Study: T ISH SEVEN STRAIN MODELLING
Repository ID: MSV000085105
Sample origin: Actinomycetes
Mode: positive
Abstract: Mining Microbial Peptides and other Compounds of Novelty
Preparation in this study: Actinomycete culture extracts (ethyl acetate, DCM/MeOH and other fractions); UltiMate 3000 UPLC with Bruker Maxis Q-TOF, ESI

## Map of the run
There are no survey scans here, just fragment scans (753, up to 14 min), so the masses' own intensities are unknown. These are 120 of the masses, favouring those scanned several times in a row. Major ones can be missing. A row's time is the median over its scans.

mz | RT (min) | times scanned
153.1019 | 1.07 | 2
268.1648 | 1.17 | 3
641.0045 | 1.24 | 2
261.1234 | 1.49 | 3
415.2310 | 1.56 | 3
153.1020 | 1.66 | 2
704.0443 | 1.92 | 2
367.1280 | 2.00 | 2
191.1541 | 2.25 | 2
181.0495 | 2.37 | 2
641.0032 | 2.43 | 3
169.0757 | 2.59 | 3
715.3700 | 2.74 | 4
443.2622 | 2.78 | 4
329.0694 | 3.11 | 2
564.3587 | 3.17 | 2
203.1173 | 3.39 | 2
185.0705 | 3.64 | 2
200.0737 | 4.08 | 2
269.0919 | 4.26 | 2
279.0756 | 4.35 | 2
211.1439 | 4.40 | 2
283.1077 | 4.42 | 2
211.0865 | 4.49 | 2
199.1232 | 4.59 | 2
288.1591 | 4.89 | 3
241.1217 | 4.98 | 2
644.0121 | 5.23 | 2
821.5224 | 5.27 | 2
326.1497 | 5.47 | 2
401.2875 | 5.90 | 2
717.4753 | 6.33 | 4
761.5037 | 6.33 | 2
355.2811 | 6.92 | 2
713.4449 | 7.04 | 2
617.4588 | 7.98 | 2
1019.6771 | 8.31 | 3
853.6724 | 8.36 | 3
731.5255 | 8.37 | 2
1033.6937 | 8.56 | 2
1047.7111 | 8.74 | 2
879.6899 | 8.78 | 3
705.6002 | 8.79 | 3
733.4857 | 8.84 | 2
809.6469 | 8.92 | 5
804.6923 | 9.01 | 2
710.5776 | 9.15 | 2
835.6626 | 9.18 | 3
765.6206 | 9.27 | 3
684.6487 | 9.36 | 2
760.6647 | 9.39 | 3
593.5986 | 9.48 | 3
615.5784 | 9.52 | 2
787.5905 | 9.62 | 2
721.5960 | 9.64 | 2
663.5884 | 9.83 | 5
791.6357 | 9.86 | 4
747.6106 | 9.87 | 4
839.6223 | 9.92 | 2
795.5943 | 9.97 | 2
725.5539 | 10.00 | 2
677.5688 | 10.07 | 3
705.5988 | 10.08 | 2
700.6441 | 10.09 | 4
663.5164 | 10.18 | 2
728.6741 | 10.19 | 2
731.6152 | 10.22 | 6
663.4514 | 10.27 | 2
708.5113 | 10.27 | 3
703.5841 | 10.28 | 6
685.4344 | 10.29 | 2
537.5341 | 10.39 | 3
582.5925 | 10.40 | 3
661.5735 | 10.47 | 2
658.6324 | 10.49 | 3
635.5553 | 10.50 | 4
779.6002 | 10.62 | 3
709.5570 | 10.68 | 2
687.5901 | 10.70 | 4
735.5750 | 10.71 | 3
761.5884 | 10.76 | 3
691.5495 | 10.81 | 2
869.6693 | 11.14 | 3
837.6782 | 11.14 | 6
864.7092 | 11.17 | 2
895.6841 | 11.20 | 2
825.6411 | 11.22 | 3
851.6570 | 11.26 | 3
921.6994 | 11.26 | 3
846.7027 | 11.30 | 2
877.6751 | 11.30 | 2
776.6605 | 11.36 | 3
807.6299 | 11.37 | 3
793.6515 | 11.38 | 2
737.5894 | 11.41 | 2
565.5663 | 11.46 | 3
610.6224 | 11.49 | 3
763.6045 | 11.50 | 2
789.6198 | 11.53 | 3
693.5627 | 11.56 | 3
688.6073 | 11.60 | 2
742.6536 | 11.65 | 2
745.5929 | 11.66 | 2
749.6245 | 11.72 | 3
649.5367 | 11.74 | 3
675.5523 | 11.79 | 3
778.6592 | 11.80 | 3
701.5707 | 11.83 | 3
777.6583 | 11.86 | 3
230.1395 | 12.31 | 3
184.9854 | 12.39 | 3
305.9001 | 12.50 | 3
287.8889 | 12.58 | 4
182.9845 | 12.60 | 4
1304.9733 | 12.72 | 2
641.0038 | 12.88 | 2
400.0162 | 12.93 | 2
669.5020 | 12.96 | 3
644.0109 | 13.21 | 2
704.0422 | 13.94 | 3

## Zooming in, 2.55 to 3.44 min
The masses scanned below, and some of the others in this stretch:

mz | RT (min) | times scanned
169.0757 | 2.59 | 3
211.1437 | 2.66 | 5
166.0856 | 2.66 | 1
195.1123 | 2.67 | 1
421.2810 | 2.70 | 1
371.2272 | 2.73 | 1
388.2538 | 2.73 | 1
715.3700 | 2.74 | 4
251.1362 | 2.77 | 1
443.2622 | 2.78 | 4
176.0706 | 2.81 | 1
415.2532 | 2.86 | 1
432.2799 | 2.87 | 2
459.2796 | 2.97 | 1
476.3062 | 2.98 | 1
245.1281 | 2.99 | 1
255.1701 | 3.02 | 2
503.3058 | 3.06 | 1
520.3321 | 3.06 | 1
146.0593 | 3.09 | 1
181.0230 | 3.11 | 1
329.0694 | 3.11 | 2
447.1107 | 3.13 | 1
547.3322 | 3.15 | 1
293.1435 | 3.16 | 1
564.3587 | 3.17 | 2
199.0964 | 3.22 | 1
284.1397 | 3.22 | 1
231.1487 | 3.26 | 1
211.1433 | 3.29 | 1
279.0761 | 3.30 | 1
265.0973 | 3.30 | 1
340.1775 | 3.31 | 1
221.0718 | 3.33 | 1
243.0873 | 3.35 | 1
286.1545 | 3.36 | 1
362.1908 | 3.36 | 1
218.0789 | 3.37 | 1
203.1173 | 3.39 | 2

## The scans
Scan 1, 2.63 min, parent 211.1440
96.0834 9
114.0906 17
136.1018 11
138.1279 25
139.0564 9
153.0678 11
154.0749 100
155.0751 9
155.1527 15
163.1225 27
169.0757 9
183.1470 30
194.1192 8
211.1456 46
The ion is C11H19N2O2+.

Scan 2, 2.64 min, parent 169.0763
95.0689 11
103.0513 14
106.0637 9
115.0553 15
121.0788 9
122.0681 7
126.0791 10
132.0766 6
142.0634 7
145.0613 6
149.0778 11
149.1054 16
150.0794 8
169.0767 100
The ion is C11H9N2+. A better scan would help confirm this.

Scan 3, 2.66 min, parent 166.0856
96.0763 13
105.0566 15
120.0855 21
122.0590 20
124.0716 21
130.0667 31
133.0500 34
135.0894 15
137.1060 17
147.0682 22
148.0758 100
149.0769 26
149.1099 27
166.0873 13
Losses from the precursor: H2O to 148.0758. Likely formula C9H11NO2 ([M+H]+, ion C9H12NO2+).

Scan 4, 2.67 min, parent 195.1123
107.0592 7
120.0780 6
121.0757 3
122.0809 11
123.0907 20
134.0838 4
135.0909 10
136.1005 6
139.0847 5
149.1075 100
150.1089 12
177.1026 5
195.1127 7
Likely formula C10H14N2O2 ([M+H]+, ion C10H15N2O2+).
Structure candidates for C10H14N2O2 [M+H]+, most likely first:
4-(5,6-dimethylpyrazin-2-yl)butanoic acid, Cc1ncc(CCCC(=O)O)nc1C: 10%
Cc1cnc(C)c(CCCC(=O)O)n1 (in silico): 7%
Cc1cnc(CCCC(=O)O)c(C)n1 (in silico): 4%
something else: 79%

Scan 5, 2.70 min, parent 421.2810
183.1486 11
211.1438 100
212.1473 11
The ion is C22H37N4O4+. Likely class: Carboxylic acids and derivatives.

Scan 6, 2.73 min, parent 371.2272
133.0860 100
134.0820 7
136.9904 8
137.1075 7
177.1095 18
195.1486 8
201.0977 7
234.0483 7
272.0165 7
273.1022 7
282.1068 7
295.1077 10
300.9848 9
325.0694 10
Best ion formula, uncertain: C16H35O9+.

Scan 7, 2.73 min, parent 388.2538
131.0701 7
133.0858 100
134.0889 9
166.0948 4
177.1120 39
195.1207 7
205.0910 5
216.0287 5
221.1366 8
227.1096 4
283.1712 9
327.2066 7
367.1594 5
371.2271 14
Losses from the precursor: NH3 to 371.2271. Best ion formula, uncertain: C16H38NO9+. Another ion of the same compound would help confirm this.

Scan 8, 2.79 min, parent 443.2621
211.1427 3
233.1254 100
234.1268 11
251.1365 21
The ion is C22H36N4NaO4+.

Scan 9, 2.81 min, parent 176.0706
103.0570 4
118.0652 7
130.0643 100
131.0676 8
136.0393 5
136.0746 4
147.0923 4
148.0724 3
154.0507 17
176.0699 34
Likely formula C10H9NO2 ([M+H]+, ion C10H10NO2+).

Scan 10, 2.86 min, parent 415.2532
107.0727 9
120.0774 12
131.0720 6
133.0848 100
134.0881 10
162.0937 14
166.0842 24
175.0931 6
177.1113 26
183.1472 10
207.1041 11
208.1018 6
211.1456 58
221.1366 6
Likely Nonaethylene glycol, OCCOCCOCCOCCOCCOCCOCCOCCOCCO (C18H38O10, [M+H]+). A better scan would help confirm this.
Structure candidates for C18H38O10 [M+H]+, most likely first:
Nonaethylene glycol, OCCOCCOCCOCCOCCOCCOCCOCCOCCO: 74%
COCOCOCCCOCOCCCOCOCCCOCCOCCO: 4%
something else: 22%

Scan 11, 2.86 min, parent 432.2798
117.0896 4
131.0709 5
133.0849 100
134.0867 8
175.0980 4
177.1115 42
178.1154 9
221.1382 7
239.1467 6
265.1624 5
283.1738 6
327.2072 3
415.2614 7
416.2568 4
Elutes with scan 10, and the two masses fit one molecule, C18H38O10, as [M+H]+ there and [M+NH4]+ here. Likely Nonaethylene glycol, OCCOCCOCCOCCOCCOCCOCCOCCOCCO (C18H38O10, [M+NH4]+).
Structure candidates for C18H38O10 [M+NH4]+, most likely first:
Nonaethylene glycol, OCCOCCOCCOCCOCCOCCOCCOCCOCCO: 87%
something else: 13%

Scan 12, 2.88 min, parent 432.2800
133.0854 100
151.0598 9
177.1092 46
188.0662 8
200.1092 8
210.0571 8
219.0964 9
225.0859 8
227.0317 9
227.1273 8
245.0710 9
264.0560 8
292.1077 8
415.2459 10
Elutes with scan 10, and the two masses fit one molecule, C18H38O10, as [M+H]+ there and [M+NH4]+ here. That would make the ion C18H42NO10+.

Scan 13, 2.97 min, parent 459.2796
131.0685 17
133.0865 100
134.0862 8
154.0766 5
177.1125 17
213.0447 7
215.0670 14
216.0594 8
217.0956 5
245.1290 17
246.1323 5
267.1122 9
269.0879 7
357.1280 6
Tentatively decaethylene glycol, OCCOCCOCCOCCOCCOCCOCCOCCOCCOCCO (C20H42O11, [M+H]+). A better scan would help confirm this.
Structure candidates for C20H42O11 [M+H]+, most likely first:
decaethylene glycol, OCCOCCOCCOCCOCCOCCOCCOCCOCCOCCO: 61%
something else: 39%

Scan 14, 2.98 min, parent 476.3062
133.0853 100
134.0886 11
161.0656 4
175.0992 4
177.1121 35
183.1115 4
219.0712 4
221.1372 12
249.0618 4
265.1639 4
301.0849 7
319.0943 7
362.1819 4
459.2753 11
Comes out with scan 13, and together they fit one molecule, C20H42O11, as [M+H]+ there and [M+NH4]+ here. Likely decaethylene glycol, OCCOCCOCCOCCOCCOCCOCCOCCOCCOCCO (C20H42O11, [M+NH4]+).
Structure candidates for C20H42O11 [M+NH4]+, most likely first:
decaethylene glycol, OCCOCCOCCOCCOCCOCCOCCOCCOCCOCCO: 81%
something else: 19%

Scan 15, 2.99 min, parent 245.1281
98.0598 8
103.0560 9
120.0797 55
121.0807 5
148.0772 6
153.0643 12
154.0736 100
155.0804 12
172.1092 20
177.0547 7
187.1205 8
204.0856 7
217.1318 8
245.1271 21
Likely cyclo(L-Phe-D-Pro), O=C1NC(Cc2ccccc2)C(=O)N2CCCC12 or a close isomer (C14H16N2O2, [M+H]+). Likely class: Carboxylic acids and derivatives.

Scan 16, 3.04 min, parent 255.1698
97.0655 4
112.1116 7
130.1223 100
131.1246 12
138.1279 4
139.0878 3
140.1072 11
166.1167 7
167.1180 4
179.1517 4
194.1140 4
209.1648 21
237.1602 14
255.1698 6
Losses from the precursor: H2O to 237.1602, CH2O2 to 209.1648. Likely formula C13H22N2O3 ([M+H]+, ion C13H23N2O3+).
Structure candidates for C13H22N2O3 [M+H]+, most likely first:
CCC(C)C1C(=O)N2CCCC2C(=O)N1CCO (in silico): 9%
CCC1(CC)C(=O)N2CCCC2C(=O)N1CCO (in silico): 3%
CCC(C)C(O)CN1CC(=O)N2CCCC2C1=O: 3%
something else: 85%

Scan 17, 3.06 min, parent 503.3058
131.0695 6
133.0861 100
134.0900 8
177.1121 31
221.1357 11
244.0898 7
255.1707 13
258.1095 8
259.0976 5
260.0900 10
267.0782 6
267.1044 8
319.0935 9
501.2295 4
Likely undecaethylene glycol, OCCOCCOCCOCCOCCOCCOCCOCCOCCOCCOCCO (C22H46O12, [M+H]+). Likely class: Organooxygen compounds.
Structure candidates for C22H46O12 [M+H]+, most likely first:
undecaethylene glycol, OCCOCCOCCOCCOCCOCCOCCOCCOCCOCCOCCO: 83%
something else: 17%

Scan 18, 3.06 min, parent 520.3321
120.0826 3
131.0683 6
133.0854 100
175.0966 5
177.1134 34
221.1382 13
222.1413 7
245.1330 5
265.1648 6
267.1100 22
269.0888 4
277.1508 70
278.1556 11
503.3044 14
Comes out with scan 17, and the two masses fit one molecule, C22H46O12, as [M+H]+ there and [M+NH4]+ here. The ion is then C22H50NO12+.

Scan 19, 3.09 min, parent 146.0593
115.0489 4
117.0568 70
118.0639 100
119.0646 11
The ion is C9H8NO+.

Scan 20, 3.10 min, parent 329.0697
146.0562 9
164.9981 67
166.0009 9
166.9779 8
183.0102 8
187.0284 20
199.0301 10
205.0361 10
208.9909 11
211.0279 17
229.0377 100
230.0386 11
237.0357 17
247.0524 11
Not annotated.

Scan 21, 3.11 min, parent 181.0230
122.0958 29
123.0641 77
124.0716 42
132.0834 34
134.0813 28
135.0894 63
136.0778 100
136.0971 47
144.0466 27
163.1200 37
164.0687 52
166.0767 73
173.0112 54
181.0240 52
Unassigned.

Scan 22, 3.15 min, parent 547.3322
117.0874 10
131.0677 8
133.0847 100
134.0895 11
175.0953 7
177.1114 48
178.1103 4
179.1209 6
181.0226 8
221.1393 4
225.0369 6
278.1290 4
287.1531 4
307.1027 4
Likely dodecaethylene glycol, OCCOCCOCCOCCOCCOCCOCCOCCOCCOCCOCCOCCO (C24H50O13, [M+H]+).
Structure candidates for C24H50O13 [M+H]+, most likely first:
dodecaethylene glycol, OCCOCCOCCOCCOCCOCCOCCOCCOCCOCCOCCOCCO: 83%
OCCOCCOCCOCCOCCOCCCCOCCOCCOCCOCCOCCOO: 3%
something else: 14%

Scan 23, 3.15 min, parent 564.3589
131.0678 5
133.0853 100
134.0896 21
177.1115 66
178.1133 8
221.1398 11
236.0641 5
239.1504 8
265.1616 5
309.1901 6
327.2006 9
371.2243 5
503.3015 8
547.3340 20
Comes out with scan 22, and the two masses fit one molecule, C24H50O13, as [M+H]+ there and [M+NH4]+ here. Losses from the precursor: NH3 to 547.3340. Likely dodecaethylene glycol, OCCOCCOCCOCCOCCOCCOCCOCCOCCOCCOCCOCCO (C24H50O13, [M+NH4]+).
Structure candidates for C24H50O13 [M+NH4]+, most likely first:
dodecaethylene glycol, OCCOCCOCCOCCOCCOCCOCCOCCOCCOCCOCCOCCO: 77%
something else: 23%

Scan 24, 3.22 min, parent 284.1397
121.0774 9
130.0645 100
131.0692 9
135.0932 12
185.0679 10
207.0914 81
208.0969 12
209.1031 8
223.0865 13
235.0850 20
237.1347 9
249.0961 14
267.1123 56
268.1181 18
The ion is C16H18N3O2+.

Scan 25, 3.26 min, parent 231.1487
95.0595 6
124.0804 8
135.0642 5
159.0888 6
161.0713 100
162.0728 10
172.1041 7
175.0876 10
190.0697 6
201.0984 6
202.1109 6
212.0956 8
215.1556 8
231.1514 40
Likely formula C14H18N2O ([M+H]+, ion C14H19N2O+).

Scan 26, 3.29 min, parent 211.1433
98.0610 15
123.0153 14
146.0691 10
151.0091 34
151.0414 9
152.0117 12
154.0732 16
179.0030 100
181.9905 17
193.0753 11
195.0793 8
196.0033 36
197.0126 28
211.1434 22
Small ions: 98.0610 C5H8NO+.

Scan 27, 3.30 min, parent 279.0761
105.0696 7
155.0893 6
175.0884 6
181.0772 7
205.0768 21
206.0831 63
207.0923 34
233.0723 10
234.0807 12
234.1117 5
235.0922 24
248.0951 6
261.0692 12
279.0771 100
Losses from the precursor: C2H2O3 to 205.0768. Likely formula C16H10N2O3 ([M+H]+, ion C16H11N2O3+).

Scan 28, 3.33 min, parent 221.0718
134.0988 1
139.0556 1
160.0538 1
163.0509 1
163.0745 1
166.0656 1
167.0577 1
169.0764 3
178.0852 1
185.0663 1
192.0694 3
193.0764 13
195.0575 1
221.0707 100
Likely formula C14H8N2O ([M+H]+, ion C14H9N2O+).
Structure candidates for C14H8N2O [M+H]+, most likely first:
Canthin-6-one, O=c1ccc2nccc3c4ccccc4n1c23: 39%
something else: 61%

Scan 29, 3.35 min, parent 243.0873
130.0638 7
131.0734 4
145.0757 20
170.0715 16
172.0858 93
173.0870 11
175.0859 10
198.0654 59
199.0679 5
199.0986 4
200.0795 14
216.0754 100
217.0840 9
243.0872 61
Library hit: lumichrome; C12H10N4O2; [M+H]+; Cc1cc2nc3[nH]c(=O)[nH]c(=O)c3nc2cc1C.

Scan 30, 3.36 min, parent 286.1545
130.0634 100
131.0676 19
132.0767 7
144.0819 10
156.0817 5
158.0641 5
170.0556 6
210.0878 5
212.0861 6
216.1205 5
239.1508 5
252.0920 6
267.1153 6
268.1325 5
Likely formula C16H19N3O2 ([M+H]+, ion C16H20N3O2+). Some main peaks are unassigned, so the spectrum may be mixed.

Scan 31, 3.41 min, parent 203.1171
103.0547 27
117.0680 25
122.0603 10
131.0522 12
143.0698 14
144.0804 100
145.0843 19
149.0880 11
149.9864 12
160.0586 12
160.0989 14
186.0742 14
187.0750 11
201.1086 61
Likely formula C12H14N2O ([M+H]+, ion C12H15N2O+). Some main peaks are unassigned, so the spectrum may be mixed.

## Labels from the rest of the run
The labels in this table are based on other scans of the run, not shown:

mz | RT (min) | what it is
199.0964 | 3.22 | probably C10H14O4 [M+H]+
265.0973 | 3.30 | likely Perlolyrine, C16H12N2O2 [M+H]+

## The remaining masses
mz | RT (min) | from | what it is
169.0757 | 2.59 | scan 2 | probably C11H9N2+
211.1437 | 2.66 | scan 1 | probably C11H19N2O2+
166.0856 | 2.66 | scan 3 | probably C9H11NO2 [M+H]+
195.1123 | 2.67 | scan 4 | probably C10H14N2O2 [M+H]+
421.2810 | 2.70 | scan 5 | C22H37N4O4+
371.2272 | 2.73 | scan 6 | tentatively C16H35O9+, in a PEG-type series, so probably a contaminant
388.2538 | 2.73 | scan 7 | tentatively C16H38NO9+, in a PEG-type series, so probably a contaminant
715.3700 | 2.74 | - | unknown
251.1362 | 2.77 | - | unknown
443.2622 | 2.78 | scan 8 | C22H36N4NaO4+
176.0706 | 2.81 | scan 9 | probably C10H9NO2 [M+H]+
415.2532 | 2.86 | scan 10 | likely Nonaethylene glycol, C18H38O10 [M+H]+, usually a lab contaminant
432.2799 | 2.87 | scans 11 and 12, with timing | probably [M+NH4]+ of the molecule that gives 415.2532 (likely Nonaethylene glycol), usually a lab contaminant
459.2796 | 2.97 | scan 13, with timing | probably [M+H]+ of the molecule that gives 476.3062 (likely decaethylene glycol), usually a lab contaminant
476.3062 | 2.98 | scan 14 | likely decaethylene glycol, C20H42O11 [M+NH4]+, usually a lab contaminant
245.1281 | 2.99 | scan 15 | likely cyclo(L-Phe-D-Pro) or an isomer, C14H16N2O2 [M+H]+
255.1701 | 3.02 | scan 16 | probably C13H22N2O3 [M+H]+
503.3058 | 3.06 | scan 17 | likely undecaethylene glycol, C22H46O12 [M+H]+, usually a lab contaminant
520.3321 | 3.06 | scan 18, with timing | probably [M+NH4]+ of the molecule that gives 503.3058 (likely undecaethylene glycol), usually a lab contaminant
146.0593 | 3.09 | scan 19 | C9H8NO+
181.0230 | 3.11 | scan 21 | unknown
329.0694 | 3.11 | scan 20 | unknown
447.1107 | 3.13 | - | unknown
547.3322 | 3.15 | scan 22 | likely dodecaethylene glycol, C24H50O13 [M+H]+, usually a lab contaminant
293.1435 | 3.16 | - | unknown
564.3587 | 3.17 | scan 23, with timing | probably [M+NH4]+ of the molecule that gives 547.3322 (likely dodecaethylene glycol), usually a lab contaminant
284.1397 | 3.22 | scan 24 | C16H18N3O2+
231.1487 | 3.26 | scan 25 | probably C14H18N2O [M+H]+
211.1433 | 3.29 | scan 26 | unknown
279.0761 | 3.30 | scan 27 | probably C16H10N2O3 [M+H]+
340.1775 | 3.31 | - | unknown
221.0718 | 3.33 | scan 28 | probably C14H8N2O [M+H]+
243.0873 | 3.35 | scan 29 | putatively lumichrome, C12H10N4O2 [M+H]+
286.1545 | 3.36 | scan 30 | probably C16H19N3O2 [M+H]+ (the spectrum may be mixed)
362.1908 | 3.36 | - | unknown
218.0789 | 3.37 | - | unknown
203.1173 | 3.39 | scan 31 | probably C12H14N2O [M+H]+ (the spectrum may be mixed)

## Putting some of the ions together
- At 2.86 min, 2 masses probably come from one molecule, likely Nonaethylene glycol (C18H38O10), usually a lab contaminant: 415.2532 [M+H]+ and 432.2799 [M+NH4]+.
- At 2.98 min, 2 masses probably come from one molecule, likely decaethylene glycol (C20H42O11), usually a lab contaminant: 476.3062 [M+NH4]+ and 459.2796 [M+H]+.
- At 3.06 min, 2 masses probably come from one molecule, likely undecaethylene glycol (C22H46O12), usually a lab contaminant: 503.3058 [M+H]+ and 520.3321 [M+NH4]+.
- At 3.15 min, 2 masses probably come from one molecule, likely dodecaethylene glycol (C24H50O13), usually a lab contaminant: 547.3322 [M+H]+ and 564.3587 [M+NH4]+.